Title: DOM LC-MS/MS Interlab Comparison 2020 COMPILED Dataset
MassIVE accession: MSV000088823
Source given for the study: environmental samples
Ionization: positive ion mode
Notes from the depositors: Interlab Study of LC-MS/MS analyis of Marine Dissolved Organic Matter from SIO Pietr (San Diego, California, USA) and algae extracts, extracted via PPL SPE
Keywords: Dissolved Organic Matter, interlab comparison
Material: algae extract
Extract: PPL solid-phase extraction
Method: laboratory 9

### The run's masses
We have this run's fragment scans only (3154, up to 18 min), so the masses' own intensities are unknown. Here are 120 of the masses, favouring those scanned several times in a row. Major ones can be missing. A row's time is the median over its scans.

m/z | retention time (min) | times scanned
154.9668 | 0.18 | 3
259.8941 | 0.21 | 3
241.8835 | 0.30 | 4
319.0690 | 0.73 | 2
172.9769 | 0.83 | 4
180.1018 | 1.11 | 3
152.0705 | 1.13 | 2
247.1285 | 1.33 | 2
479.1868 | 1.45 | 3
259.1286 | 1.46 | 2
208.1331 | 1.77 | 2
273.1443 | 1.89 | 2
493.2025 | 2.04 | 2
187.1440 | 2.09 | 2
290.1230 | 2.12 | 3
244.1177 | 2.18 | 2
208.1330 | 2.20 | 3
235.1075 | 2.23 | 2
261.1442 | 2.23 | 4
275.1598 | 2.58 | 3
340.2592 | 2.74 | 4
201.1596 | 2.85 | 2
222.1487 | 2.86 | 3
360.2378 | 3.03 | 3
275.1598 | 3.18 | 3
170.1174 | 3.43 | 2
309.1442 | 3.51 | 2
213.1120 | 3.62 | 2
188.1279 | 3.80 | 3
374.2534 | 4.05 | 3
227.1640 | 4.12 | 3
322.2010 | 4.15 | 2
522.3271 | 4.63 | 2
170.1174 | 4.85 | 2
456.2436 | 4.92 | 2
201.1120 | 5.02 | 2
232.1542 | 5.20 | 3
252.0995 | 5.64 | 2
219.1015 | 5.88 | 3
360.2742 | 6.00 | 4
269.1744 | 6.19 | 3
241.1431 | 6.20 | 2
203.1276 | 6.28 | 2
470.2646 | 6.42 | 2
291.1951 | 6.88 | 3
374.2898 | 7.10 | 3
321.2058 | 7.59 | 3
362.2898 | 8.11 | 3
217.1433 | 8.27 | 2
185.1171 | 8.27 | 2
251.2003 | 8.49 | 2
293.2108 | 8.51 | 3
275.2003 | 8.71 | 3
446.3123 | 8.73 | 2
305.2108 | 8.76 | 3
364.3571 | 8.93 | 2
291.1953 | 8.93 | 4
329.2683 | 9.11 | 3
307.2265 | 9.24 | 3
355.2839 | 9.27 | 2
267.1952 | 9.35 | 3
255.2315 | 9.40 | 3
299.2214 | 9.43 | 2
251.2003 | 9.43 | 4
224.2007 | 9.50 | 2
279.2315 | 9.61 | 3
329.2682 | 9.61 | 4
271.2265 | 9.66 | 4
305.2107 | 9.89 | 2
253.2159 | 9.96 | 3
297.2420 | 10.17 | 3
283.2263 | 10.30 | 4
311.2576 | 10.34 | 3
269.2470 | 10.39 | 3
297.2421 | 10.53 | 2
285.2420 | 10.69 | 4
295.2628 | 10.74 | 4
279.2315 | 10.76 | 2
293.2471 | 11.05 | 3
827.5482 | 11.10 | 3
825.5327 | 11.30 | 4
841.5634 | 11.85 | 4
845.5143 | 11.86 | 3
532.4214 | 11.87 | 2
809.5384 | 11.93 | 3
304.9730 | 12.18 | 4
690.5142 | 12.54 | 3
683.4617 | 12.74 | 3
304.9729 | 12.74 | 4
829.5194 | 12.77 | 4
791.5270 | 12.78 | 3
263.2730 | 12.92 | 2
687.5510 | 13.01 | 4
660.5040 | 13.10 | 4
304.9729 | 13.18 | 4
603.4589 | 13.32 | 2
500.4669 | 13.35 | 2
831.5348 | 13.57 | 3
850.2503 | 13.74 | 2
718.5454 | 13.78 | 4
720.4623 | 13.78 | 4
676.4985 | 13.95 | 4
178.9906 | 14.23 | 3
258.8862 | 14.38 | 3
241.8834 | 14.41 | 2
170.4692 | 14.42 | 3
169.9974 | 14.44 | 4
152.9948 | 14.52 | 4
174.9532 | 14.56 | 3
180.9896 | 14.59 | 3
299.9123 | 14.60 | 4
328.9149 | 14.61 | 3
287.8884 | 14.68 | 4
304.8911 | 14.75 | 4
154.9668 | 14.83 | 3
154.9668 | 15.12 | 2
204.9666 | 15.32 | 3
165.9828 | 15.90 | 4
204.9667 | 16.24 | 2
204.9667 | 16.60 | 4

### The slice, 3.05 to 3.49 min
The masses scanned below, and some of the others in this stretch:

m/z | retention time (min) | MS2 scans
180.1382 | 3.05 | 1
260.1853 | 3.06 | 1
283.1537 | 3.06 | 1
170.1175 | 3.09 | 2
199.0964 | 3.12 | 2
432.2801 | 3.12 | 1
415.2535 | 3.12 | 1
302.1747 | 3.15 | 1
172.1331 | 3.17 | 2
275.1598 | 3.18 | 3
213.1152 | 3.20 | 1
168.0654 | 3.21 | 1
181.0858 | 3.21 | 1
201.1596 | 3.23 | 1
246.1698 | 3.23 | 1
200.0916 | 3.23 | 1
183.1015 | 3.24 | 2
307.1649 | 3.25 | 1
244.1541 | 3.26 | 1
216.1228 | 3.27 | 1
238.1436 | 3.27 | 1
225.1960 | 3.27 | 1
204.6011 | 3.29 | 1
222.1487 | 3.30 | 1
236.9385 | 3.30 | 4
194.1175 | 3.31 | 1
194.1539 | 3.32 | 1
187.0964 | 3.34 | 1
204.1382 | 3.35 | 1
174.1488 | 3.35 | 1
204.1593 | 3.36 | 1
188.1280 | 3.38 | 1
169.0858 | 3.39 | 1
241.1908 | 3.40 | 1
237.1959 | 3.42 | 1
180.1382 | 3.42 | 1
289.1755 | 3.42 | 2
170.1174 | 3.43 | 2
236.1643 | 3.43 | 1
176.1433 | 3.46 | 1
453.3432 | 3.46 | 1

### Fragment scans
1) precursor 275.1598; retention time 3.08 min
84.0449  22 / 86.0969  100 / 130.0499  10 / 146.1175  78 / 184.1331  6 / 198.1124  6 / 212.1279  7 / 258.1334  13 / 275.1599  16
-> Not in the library, but it fragments like gamma-Glutamylleucine (CC(C)CC(NC(=O)CCC(N)C(=O)O)C(=O)O) offset by +14.0157 = +CH2. That gives C12H22N2O5 ([M+H]+). Most simply one more CH2 (methylated form or homolog), position undetermined.
Annotated peaks: m/z 84.0449 C4H6NO+ (loss of C8H17NO4) | m/z 86.0969 C5H12N+ (loss of C7H11NO5) | m/z 130.0499 C5H8NO3+ (loss of C7H15NO2) | m/z 146.1175 C7H16NO2+ (loss of C5H7NO3) | m/z 184.1331 C10H18NO2+ (loss of C2H5NO3) | m/z 198.1124 C10H16NO3+ (loss of C2H7NO2) | m/z 212.1279 C11H18NO3+ (loss of CH5NO2) | m/z 258.1334 C12H20NO5+ (loss of NH3) | m/z 275.1599 C12H23N2O5+ precursor

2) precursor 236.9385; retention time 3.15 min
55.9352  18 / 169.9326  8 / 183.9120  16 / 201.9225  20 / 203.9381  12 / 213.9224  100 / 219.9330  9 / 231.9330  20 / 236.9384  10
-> Likely inorganic or metal-containing ion. Estimated probability 0.80.

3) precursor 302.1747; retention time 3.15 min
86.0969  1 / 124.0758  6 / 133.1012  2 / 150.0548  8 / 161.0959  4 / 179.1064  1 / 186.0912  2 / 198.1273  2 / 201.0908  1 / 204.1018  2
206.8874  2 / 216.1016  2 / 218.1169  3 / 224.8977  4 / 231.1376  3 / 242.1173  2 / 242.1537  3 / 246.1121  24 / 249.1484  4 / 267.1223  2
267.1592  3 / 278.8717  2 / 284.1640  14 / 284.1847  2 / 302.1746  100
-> Likely formula C18H23NO3 ([M+H]+, ion C18H24NO3+). Estimated probability 0.92.
Annotated peaks: m/z 86.0969 C5H12N+ | m/z 124.0758 C7H10NO+ (loss of C11H14O2) | m/z 133.1012 C10H13+ (loss of C8H11NO3) | m/z 150.0548 C8H8NO2+ (loss of C10H16O) | m/z 161.0959 C11H13O+ (loss of C7H11NO2) | m/z 179.1064 C11H15O2+ (loss of C7H9NO) | m/z 186.0912 C12H12NO+ (loss of C6H12O2) | m/z 198.1273 C14H16N+ (loss of C4H8O3) | m/z 201.0908 C13H13O2+ (loss of C5H11NO) | m/z 204.1018 C12H14NO2+ (loss of C6H10O) | m/z 216.1016 C13H14NO2+ (loss of C5H10O) | m/z 231.1376 C15H19O2+ (loss of C3H5NO) | m/z 242.1173 C15H16NO2+ (loss of C3H8O) | m/z 242.1537 C16H20NO+ (loss of C2H4O2) | m/z 246.1121 C14H16NO3+ (loss of C4H8) | m/z 249.1484 C15H21O3+ (loss of C3H3N) | m/z 284.1640 C18H22NO2+ (loss of H2O) | m/z 302.1746 C18H24NO3+ precursor

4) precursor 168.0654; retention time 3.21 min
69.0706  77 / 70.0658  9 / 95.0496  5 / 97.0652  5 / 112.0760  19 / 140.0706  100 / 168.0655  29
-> The ion is C8H10NO3+. Estimated probability 0.99.
Annotated peaks: m/z 69.0706 C5H9+ (loss of C3HNO3) | m/z 70.0658 C4H8N+ (loss of C4H2O3) | m/z 95.0496 C6H7O+ (loss of C2H3NO2) | m/z 97.0652 C6H9O+ (loss of C2HNO2) | m/z 112.0760 C6H10NO+ (loss of C2O2) | m/z 140.0706 C7H10NO2+ (loss of CO) | m/z 168.0655 C8H10NO3+ precursor

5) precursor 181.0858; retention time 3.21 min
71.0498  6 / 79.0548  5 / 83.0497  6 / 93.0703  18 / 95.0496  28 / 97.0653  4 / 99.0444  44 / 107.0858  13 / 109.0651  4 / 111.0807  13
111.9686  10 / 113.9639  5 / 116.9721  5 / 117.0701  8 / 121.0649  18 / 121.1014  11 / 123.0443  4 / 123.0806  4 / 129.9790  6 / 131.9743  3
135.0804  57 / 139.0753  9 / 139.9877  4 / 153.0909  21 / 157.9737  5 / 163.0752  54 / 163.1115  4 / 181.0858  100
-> The ion is C10H13O3+. May be an in-source fragment. Estimated probability 1.00.
Annotated peaks: m/z 71.0498 C4H7O+ (loss of C6H6O2) | m/z 79.0548 C6H7+ (loss of C4H6O3) | m/z 83.0497 C5H7O+ (loss of C5H6O2) | m/z 93.0703 C7H9+ (loss of C3H4O3) | m/z 95.0496 C6H7O+ (loss of C4H6O2) | m/z 97.0653 C6H9O+ (loss of C4H4O2) | m/z 99.0444 C5H7O2+ (loss of C5H6O) | m/z 107.0858 C8H11+ (loss of C2H2O3) | m/z 109.0651 C7H9O+ (loss of C3H4O2) | m/z 111.0807 C7H11O+ (loss of C3H2O2) | m/z 117.0701 C9H9+ (loss of CH2O2 + H2O) | m/z 121.0649 C8H9O+ (loss of C2H4O2) | m/z 123.0443 C7H7O2+ (loss of C3H6O) | m/z 123.0806 C8H11O+ (loss of C2H2O2) | m/z 135.0804 C9H11O+ (loss of CH2O2) | m/z 139.0753 C8H11O2+ (loss of C2H2O) | m/z 153.0909 C9H13O2+ (loss of CO) | m/z 163.0752 C10H11O2+ (loss of H2O) | m/z 181.0858 C10H13O3+ precursor

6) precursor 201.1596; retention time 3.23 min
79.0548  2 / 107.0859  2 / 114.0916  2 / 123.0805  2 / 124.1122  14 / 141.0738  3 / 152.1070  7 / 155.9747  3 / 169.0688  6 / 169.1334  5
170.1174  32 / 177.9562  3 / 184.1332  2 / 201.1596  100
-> The ion is C10H21N2O2+. Estimated probability 0.99.
Annotated peaks: m/z 79.0548 C6H7+ | m/z 107.0859 C8H11+ | m/z 114.0916 C6H12NO+ (loss of C4H9NO) | m/z 123.0805 C8H11O+ | m/z 124.1122 C8H14N+ (loss of C2H7NO2) | m/z 152.1070 C9H14NO+ | m/z 169.1334 C9H17N2O+ (loss of CH4O) | m/z 170.1174 C9H16NO2+ (loss of CH5N) | m/z 184.1332 C10H18NO2+ (loss of NH3) | m/z 201.1596 C10H21N2O2+ precursor

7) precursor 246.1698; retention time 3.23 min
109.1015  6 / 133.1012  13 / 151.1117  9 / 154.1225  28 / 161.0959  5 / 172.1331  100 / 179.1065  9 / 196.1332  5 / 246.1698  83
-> The ion is C12H24NO4+. Estimated probability 0.99.
Annotated peaks: m/z 109.1015 C8H13+ (loss of C4H11NO4) | m/z 133.1012 C10H13+ | m/z 151.1117 C10H15O+ | m/z 154.1225 C9H16NO+ (loss of C3H8O3) | m/z 161.0959 C11H13O+ | m/z 172.1331 C9H18NO2+ (loss of C3H6O2) | m/z 179.1065 C11H15O2+ | m/z 196.1332 C11H18NO2+ | m/z 246.1698 C12H24NO4+ precursor

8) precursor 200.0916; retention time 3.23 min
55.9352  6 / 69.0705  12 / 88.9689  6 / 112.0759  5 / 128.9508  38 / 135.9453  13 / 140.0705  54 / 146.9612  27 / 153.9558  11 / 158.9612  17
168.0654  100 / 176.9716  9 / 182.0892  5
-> The ion is C9H14NO4+. Estimated probability 1.00.
Annotated peaks: m/z 69.0705 C5H9+ (loss of C4H5NO4) | m/z 112.0759 C6H10NO+ (loss of C3H4O3) | m/z 140.0705 C7H10NO2+ (loss of C2H4O2) | m/z 168.0654 C8H10NO3+ (loss of CH4O)

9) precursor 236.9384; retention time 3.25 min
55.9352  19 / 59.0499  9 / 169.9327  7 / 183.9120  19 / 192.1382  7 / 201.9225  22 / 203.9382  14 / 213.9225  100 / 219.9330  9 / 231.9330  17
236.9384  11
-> Likely inorganic or metal-containing ion. Estimated probability 0.80.

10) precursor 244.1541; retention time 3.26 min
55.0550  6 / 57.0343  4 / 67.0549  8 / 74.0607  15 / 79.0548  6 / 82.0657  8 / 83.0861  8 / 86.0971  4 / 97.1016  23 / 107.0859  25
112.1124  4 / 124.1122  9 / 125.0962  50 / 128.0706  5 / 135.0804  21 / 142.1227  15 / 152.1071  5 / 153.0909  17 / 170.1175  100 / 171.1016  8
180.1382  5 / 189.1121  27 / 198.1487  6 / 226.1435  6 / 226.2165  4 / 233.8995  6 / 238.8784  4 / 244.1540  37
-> The ion is C12H22NO4+. Estimated probability 1.00.
Annotated peaks: m/z 55.0550 C4H7+ (loss of C8H15NO4) | m/z 57.0343 C3H5O+ (loss of C9H17NO3) | m/z 67.0549 C5H7+ (loss of C7H15NO4) | m/z 74.0607 C3H8NO+ (loss of C9H14O3) | m/z 79.0548 C6H7+ (loss of C6H15NO4) | m/z 82.0657 C5H8N+ (loss of C7H14O4) | m/z 83.0861 C6H11+ (loss of C6H11NO4) | m/z 86.0971 C5H12N+ (loss of C7H10O4) | m/z 97.1016 C7H13+ (loss of C5H9NO4) | m/z 107.0859 C8H11+ (loss of C4H11NO4) | m/z 112.1124 C7H14N+ (loss of C5H8O4) | m/z 124.1122 C8H14N+ (loss of C4H8O4) | m/z 125.0962 C8H13O+ (loss of C4H9NO3) | m/z 128.0706 C6H10NO2+ (loss of C6H12O2) | m/z 135.0804 C9H11O+ | m/z 142.1227 C8H16NO+ (loss of C4H6O3) | m/z 152.1071 C9H14NO+ (loss of C3H8O3) | m/z 153.0909 C9H13O2+ (loss of C3H9NO2) | m/z 170.1175 C9H16NO2+ (loss of C3H6O2) | m/z 171.1016 C9H15O3+ (loss of C3H7NO) | m/z 180.1382 C11H18NO+ (loss of CH2O2 + H2O) | m/z 189.1121 C9H17O4+ (loss of C3H5N) | m/z 198.1487 C11H20NO2+ (loss of CH2O2) | m/z 226.1435 C12H20NO3+ (loss of H2O) | m/z 244.1540 C12H22NO4+ precursor

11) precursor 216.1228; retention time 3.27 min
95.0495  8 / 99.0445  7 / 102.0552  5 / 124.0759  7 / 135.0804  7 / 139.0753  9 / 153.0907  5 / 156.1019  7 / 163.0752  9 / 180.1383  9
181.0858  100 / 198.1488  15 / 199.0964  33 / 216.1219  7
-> Likely formula C10H14O4 ([M+NH4]+, ion C10H18NO4+). Estimated probability 0.95.
Possible structures for C10H14O4 [M+NH4]+ (probability): 1-(2-methyl-5-oxooxolan-2-yl)pentane-1,4-dione, CC(=O)CCC(=O)C1(C)CCC(=O)O1 41% | 5-methyl-5-[(5-oxooxolan-2-yl)methyl]oxolan-2-one, CC1(CC2CCC(=O)O2)CCC(=O)O1 15% | Cephalosporolide F, CC1CCC2(CC3OC(=O)CC3O2)O1 5% | not listed 39%
Annotated peaks: m/z 95.0495 C6H7O+ (loss of C4H11NO3) | m/z 99.0445 C5H7O2+ (loss of C5H11NO2) | m/z 135.0804 C9H11O+ | m/z 139.0753 C8H11O2+ (loss of C2H7NO2) | m/z 153.0907 C9H13O2+ (loss of CH5NO2) | m/z 156.1019 C8H14NO2+ (loss of C2H4O2) | m/z 163.0752 C10H11O2+ (loss of 2 H2O + NH3) | m/z 181.0858 C10H13O3+ (loss of H2O + NH3) | m/z 199.0964 C10H15O4+ (loss of NH3) | m/z 216.1219 C10H18NO4+ precursor

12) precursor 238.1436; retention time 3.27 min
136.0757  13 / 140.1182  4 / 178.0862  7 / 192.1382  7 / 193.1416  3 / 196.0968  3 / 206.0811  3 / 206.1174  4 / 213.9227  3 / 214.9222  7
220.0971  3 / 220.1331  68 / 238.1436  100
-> The ion is C13H20NO3+. Estimated probability 0.98.
Annotated peaks: m/z 136.0757 C8H10NO+ (loss of C5H10O2) | m/z 178.0862 C10H12NO2+ (loss of C3H8O) | m/z 192.1382 C12H18NO+ (loss of CH2O2) | m/z 196.0968 C10H14NO3+ (loss of C3H6) | m/z 206.1174 C12H16NO2+ (loss of CH4O) | m/z 220.1331 C13H18NO2+ (loss of H2O) | m/z 238.1436 C13H20NO3+ precursor

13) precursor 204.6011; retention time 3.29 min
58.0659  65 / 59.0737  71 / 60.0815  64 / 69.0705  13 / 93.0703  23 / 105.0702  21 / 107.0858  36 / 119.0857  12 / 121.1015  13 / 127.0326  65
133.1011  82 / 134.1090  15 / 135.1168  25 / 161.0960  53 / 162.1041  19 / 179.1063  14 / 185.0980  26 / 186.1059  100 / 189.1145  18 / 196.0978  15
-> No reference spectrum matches. Formula: undetermined.

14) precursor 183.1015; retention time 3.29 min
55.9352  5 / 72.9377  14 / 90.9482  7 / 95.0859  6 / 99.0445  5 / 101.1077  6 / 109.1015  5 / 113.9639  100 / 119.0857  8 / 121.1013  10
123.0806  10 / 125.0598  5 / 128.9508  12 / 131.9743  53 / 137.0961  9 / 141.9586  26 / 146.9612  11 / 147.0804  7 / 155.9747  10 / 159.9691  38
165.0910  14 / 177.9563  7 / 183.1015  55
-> The ion is C10H15O3+. This scan alone may not settle the call. Much of the strong signal is not assigned to this ion.

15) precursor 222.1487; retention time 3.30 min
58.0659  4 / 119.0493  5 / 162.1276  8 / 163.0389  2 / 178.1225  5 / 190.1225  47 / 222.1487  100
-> The ion is C13H20NO2+. Estimated probability 0.99.
Annotated peaks: m/z 58.0659 C3H8N+ (loss of C10H12O2) | m/z 119.0493 C8H7O+ (loss of C5H13NO) | m/z 162.1276 C11H16N+ (loss of C2H4O2) | m/z 178.1225 C11H16NO+ (loss of C2H4O) | m/z 190.1225 C12H16NO+ (loss of CH4O) | m/z 222.1487 C13H20NO2+ precursor

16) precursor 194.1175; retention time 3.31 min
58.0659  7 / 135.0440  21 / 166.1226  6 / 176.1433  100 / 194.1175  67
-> Tentative composition C11H16NO2+. Much of the strong signal is not assigned to this ion.

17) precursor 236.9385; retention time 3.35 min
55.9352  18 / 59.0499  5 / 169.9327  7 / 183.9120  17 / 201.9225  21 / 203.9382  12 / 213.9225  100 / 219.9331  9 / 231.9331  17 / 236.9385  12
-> Likely inorganic or metal-containing ion. Estimated probability 0.80.

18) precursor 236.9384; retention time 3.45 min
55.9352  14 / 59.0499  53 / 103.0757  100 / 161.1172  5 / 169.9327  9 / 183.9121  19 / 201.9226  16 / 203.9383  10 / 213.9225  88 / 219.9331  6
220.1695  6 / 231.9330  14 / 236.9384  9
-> Likely inorganic or metal-containing ion. Estimated probability 0.80.

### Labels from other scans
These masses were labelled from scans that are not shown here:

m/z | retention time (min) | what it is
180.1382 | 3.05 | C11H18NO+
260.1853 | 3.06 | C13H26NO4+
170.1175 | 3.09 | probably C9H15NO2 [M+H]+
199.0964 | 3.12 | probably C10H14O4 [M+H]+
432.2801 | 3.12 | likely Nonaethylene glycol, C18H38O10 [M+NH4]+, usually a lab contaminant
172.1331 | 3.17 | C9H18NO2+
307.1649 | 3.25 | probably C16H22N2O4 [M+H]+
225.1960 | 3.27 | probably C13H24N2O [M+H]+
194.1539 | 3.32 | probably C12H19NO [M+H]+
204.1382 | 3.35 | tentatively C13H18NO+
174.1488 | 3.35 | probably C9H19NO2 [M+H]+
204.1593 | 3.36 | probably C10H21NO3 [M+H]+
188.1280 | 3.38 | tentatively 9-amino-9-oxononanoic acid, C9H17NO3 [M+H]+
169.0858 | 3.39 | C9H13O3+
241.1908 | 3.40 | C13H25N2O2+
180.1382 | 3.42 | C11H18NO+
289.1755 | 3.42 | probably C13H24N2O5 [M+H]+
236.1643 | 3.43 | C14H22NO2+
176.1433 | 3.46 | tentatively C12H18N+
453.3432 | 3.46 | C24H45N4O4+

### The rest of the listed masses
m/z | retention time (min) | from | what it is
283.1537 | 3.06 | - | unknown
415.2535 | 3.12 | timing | probably [M+H]+ of the molecule that gives 432.2801 (likely Nonaethylene glycol), usually a lab contaminant
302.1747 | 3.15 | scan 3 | probably C18H23NO3 [M+H]+
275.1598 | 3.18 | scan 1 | probably C12H22N2O5 [M+H]+
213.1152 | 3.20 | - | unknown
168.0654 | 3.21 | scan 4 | C8H10NO3+
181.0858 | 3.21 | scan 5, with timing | probably [M+H-H2O]+ of the molecule that gives 216.1228 (C10H14O4)
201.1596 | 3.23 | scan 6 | C10H21N2O2+
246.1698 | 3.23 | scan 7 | C12H24NO4+
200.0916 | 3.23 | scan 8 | C9H14NO4+
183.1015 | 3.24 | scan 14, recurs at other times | probably C10H15O3+ (the spectrum may be mixed) (perhaps background, or a peak's tail)
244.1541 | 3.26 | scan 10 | C12H22NO4+
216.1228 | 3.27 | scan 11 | probably C10H14O4 [M+NH4]+
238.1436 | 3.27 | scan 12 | C13H20NO3+
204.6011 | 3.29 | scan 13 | unknown
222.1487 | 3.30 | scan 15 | C13H20NO2+
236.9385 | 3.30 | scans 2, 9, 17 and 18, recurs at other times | probably an inorganic or metal-containing ion (perhaps background, or a peak's tail)
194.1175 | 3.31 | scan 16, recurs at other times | tentatively C11H16NO2+ (the spectrum may be mixed) (perhaps background, or a peak's tail)
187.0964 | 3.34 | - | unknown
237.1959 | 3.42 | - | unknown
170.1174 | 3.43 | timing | probably [M+H-H2O]+ of the molecule that gives 188.1280 (tentatively 9-amino-9-oxononanoic acid)

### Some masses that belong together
- At 3.12 min, 2 masses probably come from one molecule, likely Nonaethylene glycol (C18H38O10), usually a lab contaminant: 432.2801 [M+NH4]+ and 415.2535 [M+H]+.
- At 3.27 min, 2 masses probably come from one molecule, C10H14O4: 216.1228 [M+NH4]+ and 181.0858 [M+H-H2O]+.
- At 3.38 min, 2 masses probably come from one molecule, tentatively 9-amino-9-oxononanoic acid (C9H17NO3): 188.1280 [M+H]+ and 170.1174 [M+H-H2O]+.